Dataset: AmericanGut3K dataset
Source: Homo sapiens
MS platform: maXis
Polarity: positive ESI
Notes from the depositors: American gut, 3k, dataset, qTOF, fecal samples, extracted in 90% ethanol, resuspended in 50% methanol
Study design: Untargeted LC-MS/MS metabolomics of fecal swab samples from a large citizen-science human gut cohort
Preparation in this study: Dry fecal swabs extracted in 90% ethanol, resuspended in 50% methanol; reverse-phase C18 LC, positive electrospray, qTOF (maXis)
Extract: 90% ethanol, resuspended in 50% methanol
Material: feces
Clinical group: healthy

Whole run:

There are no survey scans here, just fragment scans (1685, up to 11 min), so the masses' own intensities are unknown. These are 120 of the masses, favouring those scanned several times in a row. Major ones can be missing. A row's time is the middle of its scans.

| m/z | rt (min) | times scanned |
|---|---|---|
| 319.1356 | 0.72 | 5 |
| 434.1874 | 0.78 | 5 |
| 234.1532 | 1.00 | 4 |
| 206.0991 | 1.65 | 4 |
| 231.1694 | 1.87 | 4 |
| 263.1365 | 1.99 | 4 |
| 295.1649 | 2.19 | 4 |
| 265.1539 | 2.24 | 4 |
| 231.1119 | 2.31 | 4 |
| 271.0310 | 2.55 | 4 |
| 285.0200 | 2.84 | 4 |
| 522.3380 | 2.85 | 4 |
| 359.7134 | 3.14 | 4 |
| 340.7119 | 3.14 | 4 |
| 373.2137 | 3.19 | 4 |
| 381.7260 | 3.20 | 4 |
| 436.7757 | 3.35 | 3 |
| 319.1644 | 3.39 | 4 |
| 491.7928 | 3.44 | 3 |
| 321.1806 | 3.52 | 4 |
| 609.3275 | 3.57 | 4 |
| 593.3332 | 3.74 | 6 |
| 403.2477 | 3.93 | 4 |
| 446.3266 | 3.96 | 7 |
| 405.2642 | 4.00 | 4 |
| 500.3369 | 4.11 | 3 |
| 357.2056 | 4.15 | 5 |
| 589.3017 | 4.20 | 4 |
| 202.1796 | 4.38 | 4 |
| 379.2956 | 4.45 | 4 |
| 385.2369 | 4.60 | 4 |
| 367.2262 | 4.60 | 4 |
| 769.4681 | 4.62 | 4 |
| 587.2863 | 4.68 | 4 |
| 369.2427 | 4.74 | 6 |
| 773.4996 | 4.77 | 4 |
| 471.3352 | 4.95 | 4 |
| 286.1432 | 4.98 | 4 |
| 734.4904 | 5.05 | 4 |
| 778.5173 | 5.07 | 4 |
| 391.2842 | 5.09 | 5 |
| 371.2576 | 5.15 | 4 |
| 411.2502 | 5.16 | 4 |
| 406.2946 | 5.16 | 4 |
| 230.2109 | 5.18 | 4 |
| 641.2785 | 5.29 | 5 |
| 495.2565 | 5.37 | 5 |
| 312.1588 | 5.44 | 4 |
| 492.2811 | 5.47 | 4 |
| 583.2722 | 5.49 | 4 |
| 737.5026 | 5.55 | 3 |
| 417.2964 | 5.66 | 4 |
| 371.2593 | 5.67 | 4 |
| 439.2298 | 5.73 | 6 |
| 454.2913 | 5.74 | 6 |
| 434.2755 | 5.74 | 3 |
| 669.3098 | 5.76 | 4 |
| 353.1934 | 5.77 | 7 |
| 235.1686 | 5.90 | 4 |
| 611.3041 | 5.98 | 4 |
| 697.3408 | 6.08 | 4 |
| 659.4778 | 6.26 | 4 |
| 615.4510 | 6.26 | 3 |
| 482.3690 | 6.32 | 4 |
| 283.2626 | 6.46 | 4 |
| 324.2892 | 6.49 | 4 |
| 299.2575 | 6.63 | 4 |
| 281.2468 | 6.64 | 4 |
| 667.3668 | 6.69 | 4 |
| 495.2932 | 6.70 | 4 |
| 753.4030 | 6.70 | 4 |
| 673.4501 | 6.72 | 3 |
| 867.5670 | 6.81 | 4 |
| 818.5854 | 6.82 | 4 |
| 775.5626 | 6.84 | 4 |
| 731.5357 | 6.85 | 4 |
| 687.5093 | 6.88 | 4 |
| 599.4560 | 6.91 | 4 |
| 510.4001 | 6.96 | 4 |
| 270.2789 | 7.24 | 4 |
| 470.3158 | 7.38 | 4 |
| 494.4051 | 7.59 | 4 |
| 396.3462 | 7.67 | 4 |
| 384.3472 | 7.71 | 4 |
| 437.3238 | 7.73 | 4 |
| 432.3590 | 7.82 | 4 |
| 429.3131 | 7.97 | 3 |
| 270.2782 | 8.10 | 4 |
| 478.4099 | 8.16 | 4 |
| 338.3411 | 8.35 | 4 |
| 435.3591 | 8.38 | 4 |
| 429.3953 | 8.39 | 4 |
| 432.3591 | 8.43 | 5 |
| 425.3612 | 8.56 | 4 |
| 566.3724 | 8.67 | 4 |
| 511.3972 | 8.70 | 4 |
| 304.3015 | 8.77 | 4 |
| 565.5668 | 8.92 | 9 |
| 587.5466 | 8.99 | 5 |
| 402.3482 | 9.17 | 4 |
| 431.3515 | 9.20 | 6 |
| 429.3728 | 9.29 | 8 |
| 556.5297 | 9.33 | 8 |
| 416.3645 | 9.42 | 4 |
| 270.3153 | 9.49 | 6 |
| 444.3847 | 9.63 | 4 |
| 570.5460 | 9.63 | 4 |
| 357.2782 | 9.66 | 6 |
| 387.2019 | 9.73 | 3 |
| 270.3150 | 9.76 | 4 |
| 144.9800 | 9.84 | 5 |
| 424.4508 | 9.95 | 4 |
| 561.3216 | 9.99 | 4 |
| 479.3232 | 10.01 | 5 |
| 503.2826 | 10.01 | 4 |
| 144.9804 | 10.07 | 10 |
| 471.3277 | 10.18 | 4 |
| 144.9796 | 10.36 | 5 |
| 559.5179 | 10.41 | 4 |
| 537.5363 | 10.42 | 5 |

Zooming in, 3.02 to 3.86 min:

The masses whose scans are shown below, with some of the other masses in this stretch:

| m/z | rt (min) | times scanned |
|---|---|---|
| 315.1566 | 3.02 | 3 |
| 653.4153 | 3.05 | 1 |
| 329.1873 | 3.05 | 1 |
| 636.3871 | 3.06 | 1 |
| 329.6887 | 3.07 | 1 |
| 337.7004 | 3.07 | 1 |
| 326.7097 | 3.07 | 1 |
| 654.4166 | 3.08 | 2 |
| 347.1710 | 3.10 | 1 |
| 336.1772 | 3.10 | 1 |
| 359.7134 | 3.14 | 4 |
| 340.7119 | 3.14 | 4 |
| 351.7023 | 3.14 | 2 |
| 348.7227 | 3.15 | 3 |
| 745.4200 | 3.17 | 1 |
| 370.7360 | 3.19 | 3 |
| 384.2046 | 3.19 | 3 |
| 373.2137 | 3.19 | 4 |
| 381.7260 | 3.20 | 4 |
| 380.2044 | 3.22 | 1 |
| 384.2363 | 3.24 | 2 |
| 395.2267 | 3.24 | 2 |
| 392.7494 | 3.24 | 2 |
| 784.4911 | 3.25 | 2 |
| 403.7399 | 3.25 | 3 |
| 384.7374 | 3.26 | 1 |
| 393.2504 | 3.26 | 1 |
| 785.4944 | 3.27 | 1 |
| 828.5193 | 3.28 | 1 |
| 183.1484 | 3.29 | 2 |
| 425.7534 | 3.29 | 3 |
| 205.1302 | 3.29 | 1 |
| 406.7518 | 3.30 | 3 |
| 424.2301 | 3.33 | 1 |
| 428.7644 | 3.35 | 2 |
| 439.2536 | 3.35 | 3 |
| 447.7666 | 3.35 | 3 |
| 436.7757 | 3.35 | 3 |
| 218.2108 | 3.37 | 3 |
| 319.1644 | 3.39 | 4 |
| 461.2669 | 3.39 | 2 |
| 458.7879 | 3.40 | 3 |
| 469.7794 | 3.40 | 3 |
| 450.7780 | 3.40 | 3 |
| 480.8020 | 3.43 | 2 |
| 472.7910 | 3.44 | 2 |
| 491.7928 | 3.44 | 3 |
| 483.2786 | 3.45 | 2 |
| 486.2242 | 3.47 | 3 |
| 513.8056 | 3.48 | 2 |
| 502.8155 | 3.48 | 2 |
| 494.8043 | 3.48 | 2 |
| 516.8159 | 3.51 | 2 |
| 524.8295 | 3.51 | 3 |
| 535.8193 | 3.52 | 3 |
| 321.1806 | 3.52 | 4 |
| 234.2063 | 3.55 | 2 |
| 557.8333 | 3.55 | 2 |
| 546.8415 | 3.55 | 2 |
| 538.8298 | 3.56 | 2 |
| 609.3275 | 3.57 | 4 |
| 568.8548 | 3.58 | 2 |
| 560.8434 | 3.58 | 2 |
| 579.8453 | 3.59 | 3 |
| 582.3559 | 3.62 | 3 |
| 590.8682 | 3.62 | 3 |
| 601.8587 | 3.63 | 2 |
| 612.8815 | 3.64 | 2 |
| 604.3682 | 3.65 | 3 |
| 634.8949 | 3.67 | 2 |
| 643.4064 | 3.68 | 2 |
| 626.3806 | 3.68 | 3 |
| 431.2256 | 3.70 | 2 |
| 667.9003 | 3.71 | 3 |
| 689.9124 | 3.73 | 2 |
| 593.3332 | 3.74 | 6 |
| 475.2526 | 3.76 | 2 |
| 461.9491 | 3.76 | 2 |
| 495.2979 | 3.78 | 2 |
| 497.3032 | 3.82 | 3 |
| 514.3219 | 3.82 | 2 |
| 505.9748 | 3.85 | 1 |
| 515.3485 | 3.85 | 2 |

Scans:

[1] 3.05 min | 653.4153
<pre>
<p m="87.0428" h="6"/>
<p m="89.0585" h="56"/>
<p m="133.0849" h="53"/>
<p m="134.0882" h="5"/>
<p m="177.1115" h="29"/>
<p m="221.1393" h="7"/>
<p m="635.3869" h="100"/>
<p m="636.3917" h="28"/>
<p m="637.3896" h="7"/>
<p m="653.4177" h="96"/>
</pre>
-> Fragments with one fitting formula: 89.0585 C4H9O2+, 87.0428 C4H7O2+. Commonly read as 89.0585 (polyethylene glycol unit), though other structures fit. Formula: undetermined. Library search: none.

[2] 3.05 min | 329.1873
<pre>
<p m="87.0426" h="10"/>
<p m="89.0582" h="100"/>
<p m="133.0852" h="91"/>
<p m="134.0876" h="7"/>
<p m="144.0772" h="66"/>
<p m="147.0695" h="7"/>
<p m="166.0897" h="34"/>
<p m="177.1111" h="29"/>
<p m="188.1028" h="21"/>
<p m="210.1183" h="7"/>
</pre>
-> Tentative composition C19H25N2O3+. This scan alone may not settle the call. Much of the strong signal is not assigned to this ion.

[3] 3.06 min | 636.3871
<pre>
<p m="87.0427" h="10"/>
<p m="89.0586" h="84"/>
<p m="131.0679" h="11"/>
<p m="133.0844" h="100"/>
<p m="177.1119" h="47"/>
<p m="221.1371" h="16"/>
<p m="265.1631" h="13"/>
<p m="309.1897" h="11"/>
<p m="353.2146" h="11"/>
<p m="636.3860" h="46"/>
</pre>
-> Fragments with one fitting formula: 89.0586 C4H9O2+, 87.0427 C4H7O2+. Commonly read as 89.0586 (polyethylene glycol unit), though other structures fit. Formula: undetermined. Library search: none.

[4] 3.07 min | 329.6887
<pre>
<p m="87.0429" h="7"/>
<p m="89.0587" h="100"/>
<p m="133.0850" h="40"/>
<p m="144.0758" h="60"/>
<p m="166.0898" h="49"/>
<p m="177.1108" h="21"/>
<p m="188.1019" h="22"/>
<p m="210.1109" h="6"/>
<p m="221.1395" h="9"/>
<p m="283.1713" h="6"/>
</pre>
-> Fragments with one fitting formula: 89.0587 C4H9O2+, 87.0429 C4H7O2+. Commonly read as 89.0587 (polyethylene glycol unit), though other structures fit. Formula: undetermined. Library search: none.

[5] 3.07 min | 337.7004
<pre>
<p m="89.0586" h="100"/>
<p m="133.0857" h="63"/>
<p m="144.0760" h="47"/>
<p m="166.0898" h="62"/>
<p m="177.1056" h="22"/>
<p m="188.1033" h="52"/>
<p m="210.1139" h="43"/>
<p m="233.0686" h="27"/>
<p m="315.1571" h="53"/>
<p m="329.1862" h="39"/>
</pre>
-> Fragments with one fitting formula: 133.0857 C6H13O3+, 89.0586 C4H9O2+. Commonly read as 133.0857 (polyethylene glycol unit), 89.0586 (polyethylene glycol unit), though other structures fit. Formula: undetermined. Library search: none.

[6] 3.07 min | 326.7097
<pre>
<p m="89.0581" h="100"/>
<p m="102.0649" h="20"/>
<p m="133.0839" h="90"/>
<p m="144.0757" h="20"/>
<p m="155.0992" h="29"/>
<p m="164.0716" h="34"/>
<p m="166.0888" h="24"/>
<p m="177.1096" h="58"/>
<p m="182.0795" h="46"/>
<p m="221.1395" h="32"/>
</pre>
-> Fragments with one fitting formula: 102.0649 C3H8N3O+. Formula: undetermined. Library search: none.

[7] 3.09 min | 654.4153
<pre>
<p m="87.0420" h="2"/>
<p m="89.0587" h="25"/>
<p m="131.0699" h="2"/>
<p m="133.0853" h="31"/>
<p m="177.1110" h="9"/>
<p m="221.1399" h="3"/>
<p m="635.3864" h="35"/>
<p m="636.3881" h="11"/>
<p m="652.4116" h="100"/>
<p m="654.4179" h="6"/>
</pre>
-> Tentatively HO-PEG14-OH, OCCOCCOCCOCCOCCOCCOCCOCCOCCOCCOCCOCCOCCOCCO (C28H58O15, [M+NH4]+). What was isolated is the M+2 isotope of that ion. (p = 0.64)

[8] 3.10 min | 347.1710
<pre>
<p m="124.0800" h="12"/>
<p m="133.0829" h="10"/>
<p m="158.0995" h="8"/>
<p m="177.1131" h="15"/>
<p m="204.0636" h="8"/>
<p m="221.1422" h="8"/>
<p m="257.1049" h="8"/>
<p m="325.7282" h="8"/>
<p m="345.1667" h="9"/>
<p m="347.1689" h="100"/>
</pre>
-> Tentative composition C16H27O8+. This scan alone may not settle the call.

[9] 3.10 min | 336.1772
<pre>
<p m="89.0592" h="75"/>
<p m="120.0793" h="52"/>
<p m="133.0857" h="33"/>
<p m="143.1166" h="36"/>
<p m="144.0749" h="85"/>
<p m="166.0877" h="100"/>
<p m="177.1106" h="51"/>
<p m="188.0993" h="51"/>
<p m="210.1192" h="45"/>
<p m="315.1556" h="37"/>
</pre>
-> Fragments with one fitting formula: 133.0857 C6H13O3+, 89.0592 C4H9O2+. Commonly read as 133.0857 (polyethylene glycol unit), 89.0592 (polyethylene glycol unit), though other structures fit. Formula: undetermined. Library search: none.

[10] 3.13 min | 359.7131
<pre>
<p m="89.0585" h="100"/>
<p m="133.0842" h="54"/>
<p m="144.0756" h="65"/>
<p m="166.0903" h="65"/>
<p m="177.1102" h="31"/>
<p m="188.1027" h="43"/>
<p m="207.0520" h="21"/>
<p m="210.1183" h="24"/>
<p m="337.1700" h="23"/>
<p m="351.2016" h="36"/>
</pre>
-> Fragments with one fitting formula: 144.0756 C5H10N3O2+, 89.0585 C4H9O2+. Commonly read as 89.0585 (polyethylene glycol unit), though other structures fit. Formula: undetermined. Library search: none.

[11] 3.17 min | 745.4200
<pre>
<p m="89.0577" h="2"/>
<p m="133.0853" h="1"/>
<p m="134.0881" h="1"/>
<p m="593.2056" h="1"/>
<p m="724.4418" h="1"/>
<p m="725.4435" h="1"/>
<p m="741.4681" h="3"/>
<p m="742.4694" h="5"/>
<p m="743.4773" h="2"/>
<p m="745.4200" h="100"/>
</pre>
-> Tentative composition C32H66NaO17+. This scan alone may not settle the call.

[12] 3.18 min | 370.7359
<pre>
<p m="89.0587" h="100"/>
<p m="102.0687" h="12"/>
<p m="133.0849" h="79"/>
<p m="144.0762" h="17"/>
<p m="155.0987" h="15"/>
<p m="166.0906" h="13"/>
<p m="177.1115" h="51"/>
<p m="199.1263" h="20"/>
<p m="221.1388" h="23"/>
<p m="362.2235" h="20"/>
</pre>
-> Fragments with one fitting formula: 89.0587 C4H9O2+. Commonly read as 89.0587 (polyethylene glycol unit), though other structures fit. Formula: undetermined. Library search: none.

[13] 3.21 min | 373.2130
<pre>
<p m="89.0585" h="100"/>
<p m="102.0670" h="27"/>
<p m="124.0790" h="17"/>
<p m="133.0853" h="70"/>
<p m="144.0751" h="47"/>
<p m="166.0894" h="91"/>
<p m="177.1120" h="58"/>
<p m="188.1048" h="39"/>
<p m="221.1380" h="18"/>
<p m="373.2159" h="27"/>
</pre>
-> Likely magnesium adduct ion: MgC11H33N4O8+. (p = 0.58)

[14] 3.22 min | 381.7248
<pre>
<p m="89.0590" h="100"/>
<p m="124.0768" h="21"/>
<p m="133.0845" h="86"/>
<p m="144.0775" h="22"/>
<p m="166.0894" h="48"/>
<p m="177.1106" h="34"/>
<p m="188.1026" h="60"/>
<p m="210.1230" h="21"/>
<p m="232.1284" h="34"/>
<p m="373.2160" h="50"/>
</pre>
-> Fragments with one fitting formula: 89.0590 C4H9O2+. Commonly read as 89.0590 (polyethylene glycol unit), though other structures fit. Formula: undetermined. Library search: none.

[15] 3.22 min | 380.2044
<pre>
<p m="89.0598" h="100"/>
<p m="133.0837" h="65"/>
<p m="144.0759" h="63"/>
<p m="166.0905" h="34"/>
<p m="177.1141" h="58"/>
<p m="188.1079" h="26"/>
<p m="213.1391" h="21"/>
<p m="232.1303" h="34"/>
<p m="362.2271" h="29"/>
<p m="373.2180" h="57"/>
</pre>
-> Tentative composition C20H30NO6+. This scan alone may not settle the call. Much of the strong signal is not assigned to this ion.

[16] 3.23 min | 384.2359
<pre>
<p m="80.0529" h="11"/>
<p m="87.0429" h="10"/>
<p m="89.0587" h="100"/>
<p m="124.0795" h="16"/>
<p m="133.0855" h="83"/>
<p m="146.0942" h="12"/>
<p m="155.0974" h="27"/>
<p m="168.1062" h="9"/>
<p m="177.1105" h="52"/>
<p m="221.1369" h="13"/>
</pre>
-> Tentative composition C20H34NO6+. This scan alone may not settle the call. (p = 0.83).
Assigned peaks: 87.0429 C4H7O2+; 89.0587 C4H9O2+; 133.0855 C6H13O3+; 177.1105 C8H17O4+; 221.1369 C10H21O5+

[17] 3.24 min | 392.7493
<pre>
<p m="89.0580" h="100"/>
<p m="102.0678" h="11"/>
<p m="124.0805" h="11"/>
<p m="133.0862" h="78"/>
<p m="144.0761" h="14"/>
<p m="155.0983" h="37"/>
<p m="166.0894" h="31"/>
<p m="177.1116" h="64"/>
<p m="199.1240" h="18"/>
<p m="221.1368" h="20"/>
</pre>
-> Fragments with one fitting formula: 133.0862 C6H13O3+. Commonly read as 133.0862 (polyethylene glycol unit), though other structures fit. Formula: undetermined. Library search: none.

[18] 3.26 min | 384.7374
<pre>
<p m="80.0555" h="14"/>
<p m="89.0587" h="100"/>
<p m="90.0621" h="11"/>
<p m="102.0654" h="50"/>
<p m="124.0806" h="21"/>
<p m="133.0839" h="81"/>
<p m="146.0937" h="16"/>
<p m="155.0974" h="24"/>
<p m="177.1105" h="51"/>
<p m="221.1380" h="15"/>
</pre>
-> Fragments with one fitting formula: 102.0654 C3H8N3O+, 89.0587 C4H9O2+. Commonly read as 89.0587 (polyethylene glycol unit), though other structures fit. Formula: undetermined. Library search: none.

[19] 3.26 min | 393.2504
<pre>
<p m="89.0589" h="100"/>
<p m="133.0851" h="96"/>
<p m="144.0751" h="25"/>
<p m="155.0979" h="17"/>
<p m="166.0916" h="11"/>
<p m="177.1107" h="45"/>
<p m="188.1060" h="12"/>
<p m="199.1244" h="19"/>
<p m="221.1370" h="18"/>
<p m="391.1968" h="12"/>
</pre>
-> Fragments with one fitting formula: 144.0751 C5H10N3O2+, 89.0589 C4H9O2+. Commonly read as 89.0589 (polyethylene glycol unit), though other structures fit. Formula: undetermined. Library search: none.

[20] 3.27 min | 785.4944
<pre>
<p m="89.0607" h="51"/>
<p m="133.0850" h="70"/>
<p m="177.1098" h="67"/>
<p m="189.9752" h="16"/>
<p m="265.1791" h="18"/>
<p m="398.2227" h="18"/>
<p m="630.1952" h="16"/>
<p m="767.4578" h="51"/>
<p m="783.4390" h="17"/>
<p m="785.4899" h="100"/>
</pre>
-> Tentative composition C34H74NO18+. What was isolated is the M+1 isotope of that ion.

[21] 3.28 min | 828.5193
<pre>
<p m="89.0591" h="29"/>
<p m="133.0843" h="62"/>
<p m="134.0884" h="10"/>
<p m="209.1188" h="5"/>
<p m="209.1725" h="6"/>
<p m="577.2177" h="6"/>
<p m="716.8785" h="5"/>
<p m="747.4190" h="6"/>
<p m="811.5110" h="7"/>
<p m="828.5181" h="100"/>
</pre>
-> Tentatively OCCOCCOCCOCCOCCOCCOCCOCCOCCOCCOCCOCCOCCOCCOCCOCCOCCOCCO (C36H74O19, [M+NH4]+). This scan alone may not settle the call. (p = 0.65).
Candidates for C36H74O19 [M+NH4]+, with the chance of each: 65% OCCOCCOCCOCCOCCOCCOCCOCCOCCOCCOCCOCCOCCOCCOCCOCCOCCOCCO; 35% something else
Assigned peaks: 89.0591 C4H9O2+; 133.0843 C6H13O3+; 828.5181 C36H78NO19+ (precursor)

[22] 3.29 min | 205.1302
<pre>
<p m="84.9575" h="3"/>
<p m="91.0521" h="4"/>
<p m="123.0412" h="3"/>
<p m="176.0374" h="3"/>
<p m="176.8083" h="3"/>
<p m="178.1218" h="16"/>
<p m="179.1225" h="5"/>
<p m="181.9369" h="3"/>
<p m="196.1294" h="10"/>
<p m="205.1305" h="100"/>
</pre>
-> Ion formula C10H18N2NaO+; adduct and structure open. This scan alone may not settle the call.

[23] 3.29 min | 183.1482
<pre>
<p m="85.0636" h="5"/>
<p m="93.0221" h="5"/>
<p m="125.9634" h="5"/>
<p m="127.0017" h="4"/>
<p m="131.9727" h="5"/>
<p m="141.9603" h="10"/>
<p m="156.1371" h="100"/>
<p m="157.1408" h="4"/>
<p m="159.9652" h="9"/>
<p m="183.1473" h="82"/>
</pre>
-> Ion C10H19N2O+, likely [M+H]+ of C10H18N2O; structure open. This scan alone may not settle the call. (p = 0.86).
Assigned peaks: 85.0636 C5H9O+; 156.1371 C9H18NO+; 183.1473 C10H19N2O+ (precursor)

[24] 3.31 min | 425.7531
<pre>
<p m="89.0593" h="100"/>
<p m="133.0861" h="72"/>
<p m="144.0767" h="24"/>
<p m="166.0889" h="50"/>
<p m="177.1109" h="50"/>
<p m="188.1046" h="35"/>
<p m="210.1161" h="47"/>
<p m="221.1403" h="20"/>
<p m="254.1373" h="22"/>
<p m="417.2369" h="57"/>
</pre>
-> Fragments with one fitting formula: 133.0861 C6H13O3+, 89.0593 C4H9O2+. Commonly read as 133.0861 (polyethylene glycol unit), 89.0593 (polyethylene glycol unit), though other structures fit. Formula: undetermined. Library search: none.

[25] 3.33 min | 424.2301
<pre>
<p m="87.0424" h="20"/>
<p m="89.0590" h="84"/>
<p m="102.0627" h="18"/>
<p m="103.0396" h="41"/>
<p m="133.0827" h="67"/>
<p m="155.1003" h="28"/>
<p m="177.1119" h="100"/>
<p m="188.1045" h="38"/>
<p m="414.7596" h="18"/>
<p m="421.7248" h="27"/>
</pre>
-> Fragments with one fitting formula: 89.0590 C4H9O2+. Commonly read as 89.0590 (polyethylene glycol unit), though other structures fit. Formula: undetermined. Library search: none.

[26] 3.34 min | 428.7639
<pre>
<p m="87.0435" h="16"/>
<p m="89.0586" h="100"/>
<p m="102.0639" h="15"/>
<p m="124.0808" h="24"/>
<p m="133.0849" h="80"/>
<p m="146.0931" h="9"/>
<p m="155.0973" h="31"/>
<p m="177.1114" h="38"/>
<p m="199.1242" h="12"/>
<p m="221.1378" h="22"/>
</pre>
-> Fragments with one fitting formula: 89.0586 C4H9O2+, 87.0435 C4H7O2+. Commonly read as 89.0586 (polyethylene glycol unit), though other structures fit. Formula: undetermined. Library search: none.

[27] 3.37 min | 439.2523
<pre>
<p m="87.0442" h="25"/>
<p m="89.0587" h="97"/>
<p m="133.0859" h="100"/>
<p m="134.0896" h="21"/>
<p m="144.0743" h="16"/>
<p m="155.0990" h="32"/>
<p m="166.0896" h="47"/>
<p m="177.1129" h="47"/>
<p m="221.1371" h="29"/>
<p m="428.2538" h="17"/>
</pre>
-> Tentative composition C20H39O10+. This scan alone may not settle the call. (p = 0.73).
Assigned peaks: 87.0442 C4H7O2+; 89.0587 C4H9O2+; 133.0859 C6H13O3+; 221.1371 C10H21O5+

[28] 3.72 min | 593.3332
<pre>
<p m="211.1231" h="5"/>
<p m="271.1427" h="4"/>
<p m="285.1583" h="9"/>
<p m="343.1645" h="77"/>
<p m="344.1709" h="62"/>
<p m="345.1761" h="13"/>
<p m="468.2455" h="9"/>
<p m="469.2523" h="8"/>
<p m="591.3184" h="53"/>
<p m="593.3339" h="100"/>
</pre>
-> Ion C33H45N4O6+, likely [M+H]+ of C33H44N4O6; structure open. (p = 0.85). Class: Tetrapyrroles and derivatives.
Candidates for C33H44N4O6 [M+H]+, with the chance of each: 12% CCC1=C(C)C(=O)NC1CC1=NC(=Cc2[nH]c(CC3NC(=O)C(CC)C3C)c(C)c2CCC(=O)O)C(CCC(=O)O)=C1C (in silico); 4% CCC=C(C)C(Cc1[nH]c(C=C2N=C(CC3NC(=O)C(C)=C3CC)C(C)=C2CCC(=O)O)c(CCC(=O)O)c1C)NC=O; 84% something else
Assigned peaks: 211.1231 C14H15N2+; 271.1427 C16H19N2O2+; 285.1583 C17H21N2O2+; 343.1645 C19H23N2O4+; 344.1709 C19H24N2O4+•; 468.2455 C26H34N3O5+; 469.2523 C26H35N3O5+•; 593.3339 C33H45N4O6+ (precursor)

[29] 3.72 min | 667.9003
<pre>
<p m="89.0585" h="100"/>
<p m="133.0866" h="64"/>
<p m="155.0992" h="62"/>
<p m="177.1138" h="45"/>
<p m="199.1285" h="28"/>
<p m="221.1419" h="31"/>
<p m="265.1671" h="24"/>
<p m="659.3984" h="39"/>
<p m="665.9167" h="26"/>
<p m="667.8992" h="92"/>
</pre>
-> Fragments with one fitting formula: 89.0585 C4H9O2+. Commonly read as 89.0585 (polyethylene glycol unit), though other structures fit. Formula: undetermined. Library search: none.

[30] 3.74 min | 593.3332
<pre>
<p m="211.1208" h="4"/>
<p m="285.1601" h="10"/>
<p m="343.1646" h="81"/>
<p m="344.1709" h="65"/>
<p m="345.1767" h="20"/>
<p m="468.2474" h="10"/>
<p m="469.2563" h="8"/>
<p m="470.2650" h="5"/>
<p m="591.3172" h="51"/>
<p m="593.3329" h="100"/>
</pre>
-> Ion C33H45N4O6+, likely [M+H]+ of C33H44N4O6; structure open. (p = 0.86). Class: Tetrapyrroles and derivatives.
Candidates for C33H44N4O6 [M+H]+, with the chance of each: 12% CCC1=C(C)C(=O)NC1CC1=NC(=Cc2[nH]c(CC3NC(=O)C(CC)C3C)c(C)c2CCC(=O)O)C(CCC(=O)O)=C1C (in silico); 4% CCC=C(C)C(Cc1[nH]c(C=C2N=C(CC3NC(=O)C(C)=C3CC)C(C)=C2CCC(=O)O)c(CCC(=O)O)c1C)NC=O; 84% something else
Assigned peaks: 211.1208 C14H15N2+; 285.1601 C17H21N2O2+; 343.1646 C19H23N2O4+; 344.1709 C19H24N2O4+•; 468.2474 C26H34N3O5+; 469.2563 C28H37O6+; 593.3329 C33H45N4O6+ (precursor)

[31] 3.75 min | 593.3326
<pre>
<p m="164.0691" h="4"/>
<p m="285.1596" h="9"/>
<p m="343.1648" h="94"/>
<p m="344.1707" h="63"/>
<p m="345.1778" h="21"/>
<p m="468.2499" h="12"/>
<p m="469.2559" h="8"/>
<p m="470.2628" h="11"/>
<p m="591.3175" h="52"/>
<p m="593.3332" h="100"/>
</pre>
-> Ion C33H45N4O6+, likely [M+H]+ of C33H44N4O6; structure open. (p = 0.86). Class: Tetrapyrroles and derivatives.
Candidates for C33H44N4O6 [M+H]+, with the chance of each: 12% CCC1=C(C)C(=O)NC1CC1=NC(=Cc2[nH]c(CC3NC(=O)C(CC)C3C)c(C)c2CCC(=O)O)C(CCC(=O)O)=C1C (in silico); 4% CCC=C(C)C(Cc1[nH]c(C=C2N=C(CC3NC(=O)C(C)=C3CC)C(C)=C2CCC(=O)O)c(CCC(=O)O)c1C)NC=O; 84% something else
Assigned peaks: 164.0691 C9H10NO2+; 285.1596 C17H21N2O2+; 343.1648 C19H23N2O4+; 344.1707 C19H24N2O4+•; 345.1778 C19H25N2O4+; 469.2559 C28H37O6+; 470.2628 C26H36N3O5+; 593.3332 C33H45N4O6+ (precursor)

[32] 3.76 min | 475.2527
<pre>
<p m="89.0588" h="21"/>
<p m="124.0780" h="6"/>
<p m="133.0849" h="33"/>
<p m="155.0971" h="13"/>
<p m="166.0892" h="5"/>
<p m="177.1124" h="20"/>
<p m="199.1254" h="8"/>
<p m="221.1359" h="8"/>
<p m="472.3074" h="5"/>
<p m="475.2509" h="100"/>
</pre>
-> Tentative composition C21H40NaO10+. This ion alone may not settle the call.

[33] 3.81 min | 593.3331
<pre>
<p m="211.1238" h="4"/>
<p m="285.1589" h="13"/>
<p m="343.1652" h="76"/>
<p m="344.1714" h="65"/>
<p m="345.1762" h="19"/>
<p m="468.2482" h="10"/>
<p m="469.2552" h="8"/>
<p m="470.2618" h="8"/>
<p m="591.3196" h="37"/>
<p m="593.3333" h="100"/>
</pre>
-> Ion C33H45N4O6+, likely [M+H]+ of C33H44N4O6; structure open. (p = 0.86). Class: Tetrapyrroles and derivatives.
Candidates for C33H44N4O6 [M+H]+, with the chance of each: 12% CCC1=C(C)C(=O)NC1CC1=NC(=Cc2[nH]c(CC3NC(=O)C(CC)C3C)c(C)c2CCC(=O)O)C(CCC(=O)O)=C1C (in silico); 4% CCC=C(C)C(Cc1[nH]c(C=C2N=C(CC3NC(=O)C(C)=C3CC)C(C)=C2CCC(=O)O)c(CCC(=O)O)c1C)NC=O; 84% something else
Assigned peaks: 285.1589 C17H21N2O2+; 343.1652 C19H23N2O4+; 344.1714 C19H24N2O4+•; 469.2552 C28H37O6+; 470.2618 C26H36N3O5+; 593.3333 C33H45N4O6+ (precursor)

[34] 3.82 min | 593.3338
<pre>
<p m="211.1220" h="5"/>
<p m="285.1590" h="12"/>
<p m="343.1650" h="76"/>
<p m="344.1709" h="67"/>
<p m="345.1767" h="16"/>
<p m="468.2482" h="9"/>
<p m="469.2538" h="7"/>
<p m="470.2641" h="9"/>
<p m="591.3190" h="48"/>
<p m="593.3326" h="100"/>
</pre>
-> Ion C33H45N4O6+, likely [M+H]+ of C33H44N4O6; structure open. (p = 0.86). Class: Tetrapyrroles and derivatives.
Candidates for C33H44N4O6 [M+H]+, with the chance of each: 12% CCC1=C(C)C(=O)NC1CC1=NC(=Cc2[nH]c(CC3NC(=O)C(CC)C3C)c(C)c2CCC(=O)O)C(CCC(=O)O)=C1C (in silico); 4% CCC=C(C)C(Cc1[nH]c(C=C2N=C(CC3NC(=O)C(C)=C3CC)C(C)=C2CCC(=O)O)c(CCC(=O)O)c1C)NC=O; 84% something else
Assigned peaks: 211.1220 C14H15N2+; 285.1590 C17H21N2O2+; 343.1650 C19H23N2O4+; 344.1709 C19H24N2O4+•; 469.2538 C28H37O6+; 593.3326 C33H45N4O6+ (precursor)

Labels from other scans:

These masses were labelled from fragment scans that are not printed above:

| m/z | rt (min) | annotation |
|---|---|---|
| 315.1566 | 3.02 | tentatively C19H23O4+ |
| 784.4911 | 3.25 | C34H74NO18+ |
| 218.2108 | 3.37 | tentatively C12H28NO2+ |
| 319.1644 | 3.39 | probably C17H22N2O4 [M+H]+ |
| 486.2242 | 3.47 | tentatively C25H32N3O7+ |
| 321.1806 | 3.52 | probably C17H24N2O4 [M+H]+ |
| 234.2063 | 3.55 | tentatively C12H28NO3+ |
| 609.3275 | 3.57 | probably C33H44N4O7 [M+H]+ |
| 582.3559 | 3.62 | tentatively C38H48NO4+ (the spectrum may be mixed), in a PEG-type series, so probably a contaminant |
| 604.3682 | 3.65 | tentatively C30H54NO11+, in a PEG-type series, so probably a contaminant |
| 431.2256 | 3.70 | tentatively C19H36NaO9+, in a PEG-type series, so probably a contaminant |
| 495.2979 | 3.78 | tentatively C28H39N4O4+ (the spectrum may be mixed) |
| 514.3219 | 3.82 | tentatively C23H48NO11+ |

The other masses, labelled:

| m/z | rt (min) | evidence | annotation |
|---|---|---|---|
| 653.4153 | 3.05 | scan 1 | unknown |
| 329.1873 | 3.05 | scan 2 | tentatively C19H25N2O3+ (the spectrum may be mixed) |
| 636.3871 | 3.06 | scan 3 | unknown |
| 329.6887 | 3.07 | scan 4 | unknown |
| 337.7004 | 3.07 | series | probably an ethoxylated polymer, in a series with steps of C2H4O |
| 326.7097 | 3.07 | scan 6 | unknown |
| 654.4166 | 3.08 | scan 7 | perhaps an isotope peak of C28H62NO15+ |
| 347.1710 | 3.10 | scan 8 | tentatively C16H27O8+ |
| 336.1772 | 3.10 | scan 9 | unknown |
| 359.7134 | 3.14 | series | probably an ethoxylated polymer, in a series with steps of C2H4O |
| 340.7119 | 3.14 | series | probably an ethoxylated polymer, in a series with steps of C2H4O |
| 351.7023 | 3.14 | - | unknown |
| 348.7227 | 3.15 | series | probably an ethoxylated polymer, in a series with steps of C2H4O |
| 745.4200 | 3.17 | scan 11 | tentatively C32H66NaO17+ |
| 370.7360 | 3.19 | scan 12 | unknown |
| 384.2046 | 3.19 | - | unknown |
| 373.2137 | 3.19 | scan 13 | probably a magnesium adduct ion |
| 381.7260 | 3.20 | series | probably an ethoxylated polymer, in a series with steps of C2H4O |
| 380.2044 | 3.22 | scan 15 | tentatively C20H30NO6+ (the spectrum may be mixed) |
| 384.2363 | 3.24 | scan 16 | tentatively C20H34NO6+ |
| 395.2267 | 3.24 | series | probably an ethoxylated polymer, in a series with steps of C2H4O |
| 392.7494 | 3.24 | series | probably an ethoxylated polymer, in a series with steps of C2H4O |
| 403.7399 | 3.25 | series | probably an ethoxylated polymer, in a series with steps of C2H4O |
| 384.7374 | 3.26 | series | probably an ethoxylated polymer, in a series with steps of C2H4O |
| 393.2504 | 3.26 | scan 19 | unknown |
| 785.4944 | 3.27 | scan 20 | perhaps an isotope peak of C34H74NO18+ |
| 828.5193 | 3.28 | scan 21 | tentatively OCCOCCOCCOCCOCCOCCOCCOCCOCCOCCOCCOCCOCCOCCOCCOCCOCCOCCO, C36H74O19 [M+NH4]+, usually a lab contaminant |
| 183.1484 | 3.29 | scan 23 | probably C10H18N2O [M+H]+ |
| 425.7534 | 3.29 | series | probably an ethoxylated polymer, in a series with steps of C2H4O |
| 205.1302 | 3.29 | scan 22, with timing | probably [M+Na]+ of the molecule that gives 183.1484 (C10H18N2O) |
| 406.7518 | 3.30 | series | probably an ethoxylated polymer, in a series with steps of C2H4O |
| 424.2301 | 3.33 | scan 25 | unknown |
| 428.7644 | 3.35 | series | probably an ethoxylated polymer, in a series with steps of C2H4O |
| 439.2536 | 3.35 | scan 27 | tentatively C20H39O10+, in a PEG-type series, so probably a contaminant |
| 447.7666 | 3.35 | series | probably an ethoxylated polymer, in a series with steps of C2H4O |
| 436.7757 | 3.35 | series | probably an ethoxylated polymer, in a series with steps of C2H4O |
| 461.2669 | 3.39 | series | probably an ethoxylated polymer, in a series with steps of C2H4O |
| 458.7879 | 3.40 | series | probably an ethoxylated polymer, in a series with steps of C2H4O |
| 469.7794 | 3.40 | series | probably an ethoxylated polymer, in a series with steps of C2H4O |
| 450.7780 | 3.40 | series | probably an ethoxylated polymer, in a series with steps of C2H4O |
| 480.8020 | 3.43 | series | probably an ethoxylated polymer, in a series with steps of C2H4O |
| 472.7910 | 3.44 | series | probably an ethoxylated polymer, in a series with steps of C2H4O |
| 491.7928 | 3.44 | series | probably an ethoxylated polymer, in a series with steps of C2H4O |
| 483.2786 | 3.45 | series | probably an ethoxylated polymer, in a series with steps of C2H4O |
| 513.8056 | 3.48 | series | probably an ethoxylated polymer, in a series with steps of C2H4O |
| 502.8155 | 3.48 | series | probably an ethoxylated polymer, in a series with steps of C2H4O |
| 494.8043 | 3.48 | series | probably an ethoxylated polymer, in a series with steps of C2H4O |
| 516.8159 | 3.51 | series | probably an ethoxylated polymer, in a series with steps of C2H4O |
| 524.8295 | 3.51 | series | probably an ethoxylated polymer, in a series with steps of C2H4O |
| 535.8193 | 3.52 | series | probably an ethoxylated polymer, in a series with steps of C2H4O |
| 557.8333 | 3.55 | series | probably an ethoxylated polymer, in a series with steps of C2H4O |
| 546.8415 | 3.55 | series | probably an ethoxylated polymer, in a series with steps of C2H4O |
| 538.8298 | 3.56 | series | probably an ethoxylated polymer, in a series with steps of C2H4O |
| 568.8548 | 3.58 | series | probably an ethoxylated polymer, in a series with steps of C2H4O |
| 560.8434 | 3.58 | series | probably an ethoxylated polymer, in a series with steps of C2H4O |
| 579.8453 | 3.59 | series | probably an ethoxylated polymer, in a series with steps of C2H4O |
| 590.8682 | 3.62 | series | probably an ethoxylated polymer, in a series with steps of C2H4O |
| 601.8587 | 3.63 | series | probably an ethoxylated polymer, in a series with steps of C2H4O |
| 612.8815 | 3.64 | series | probably an ethoxylated polymer, in a series with steps of C2H4O |
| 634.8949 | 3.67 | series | probably an ethoxylated polymer, in a series with steps of C2H4O |
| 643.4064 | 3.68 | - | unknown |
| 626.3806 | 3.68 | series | probably an ethoxylated polymer, in a series with steps of C2H4O |
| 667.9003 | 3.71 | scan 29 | unknown |
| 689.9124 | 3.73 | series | probably an ethoxylated polymer, in a series with steps of C2H4O |
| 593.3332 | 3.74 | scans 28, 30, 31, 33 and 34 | probably C33H44N4O6 [M+H]+ |
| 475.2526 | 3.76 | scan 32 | tentatively C21H40NaO10+, in a PEG-type series, so probably a contaminant |
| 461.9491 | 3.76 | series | probably an ethoxylated polymer, in a series with steps of C2H4O |
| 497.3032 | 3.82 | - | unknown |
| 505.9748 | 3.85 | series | probably an ethoxylated polymer, in a series with steps of C2H4O |
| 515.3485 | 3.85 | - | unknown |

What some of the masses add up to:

- At 3.29 min, 2 masses probably come from one molecule, C10H18N2O: 183.1484 [M+H]+ and 205.1302 [M+Na]+.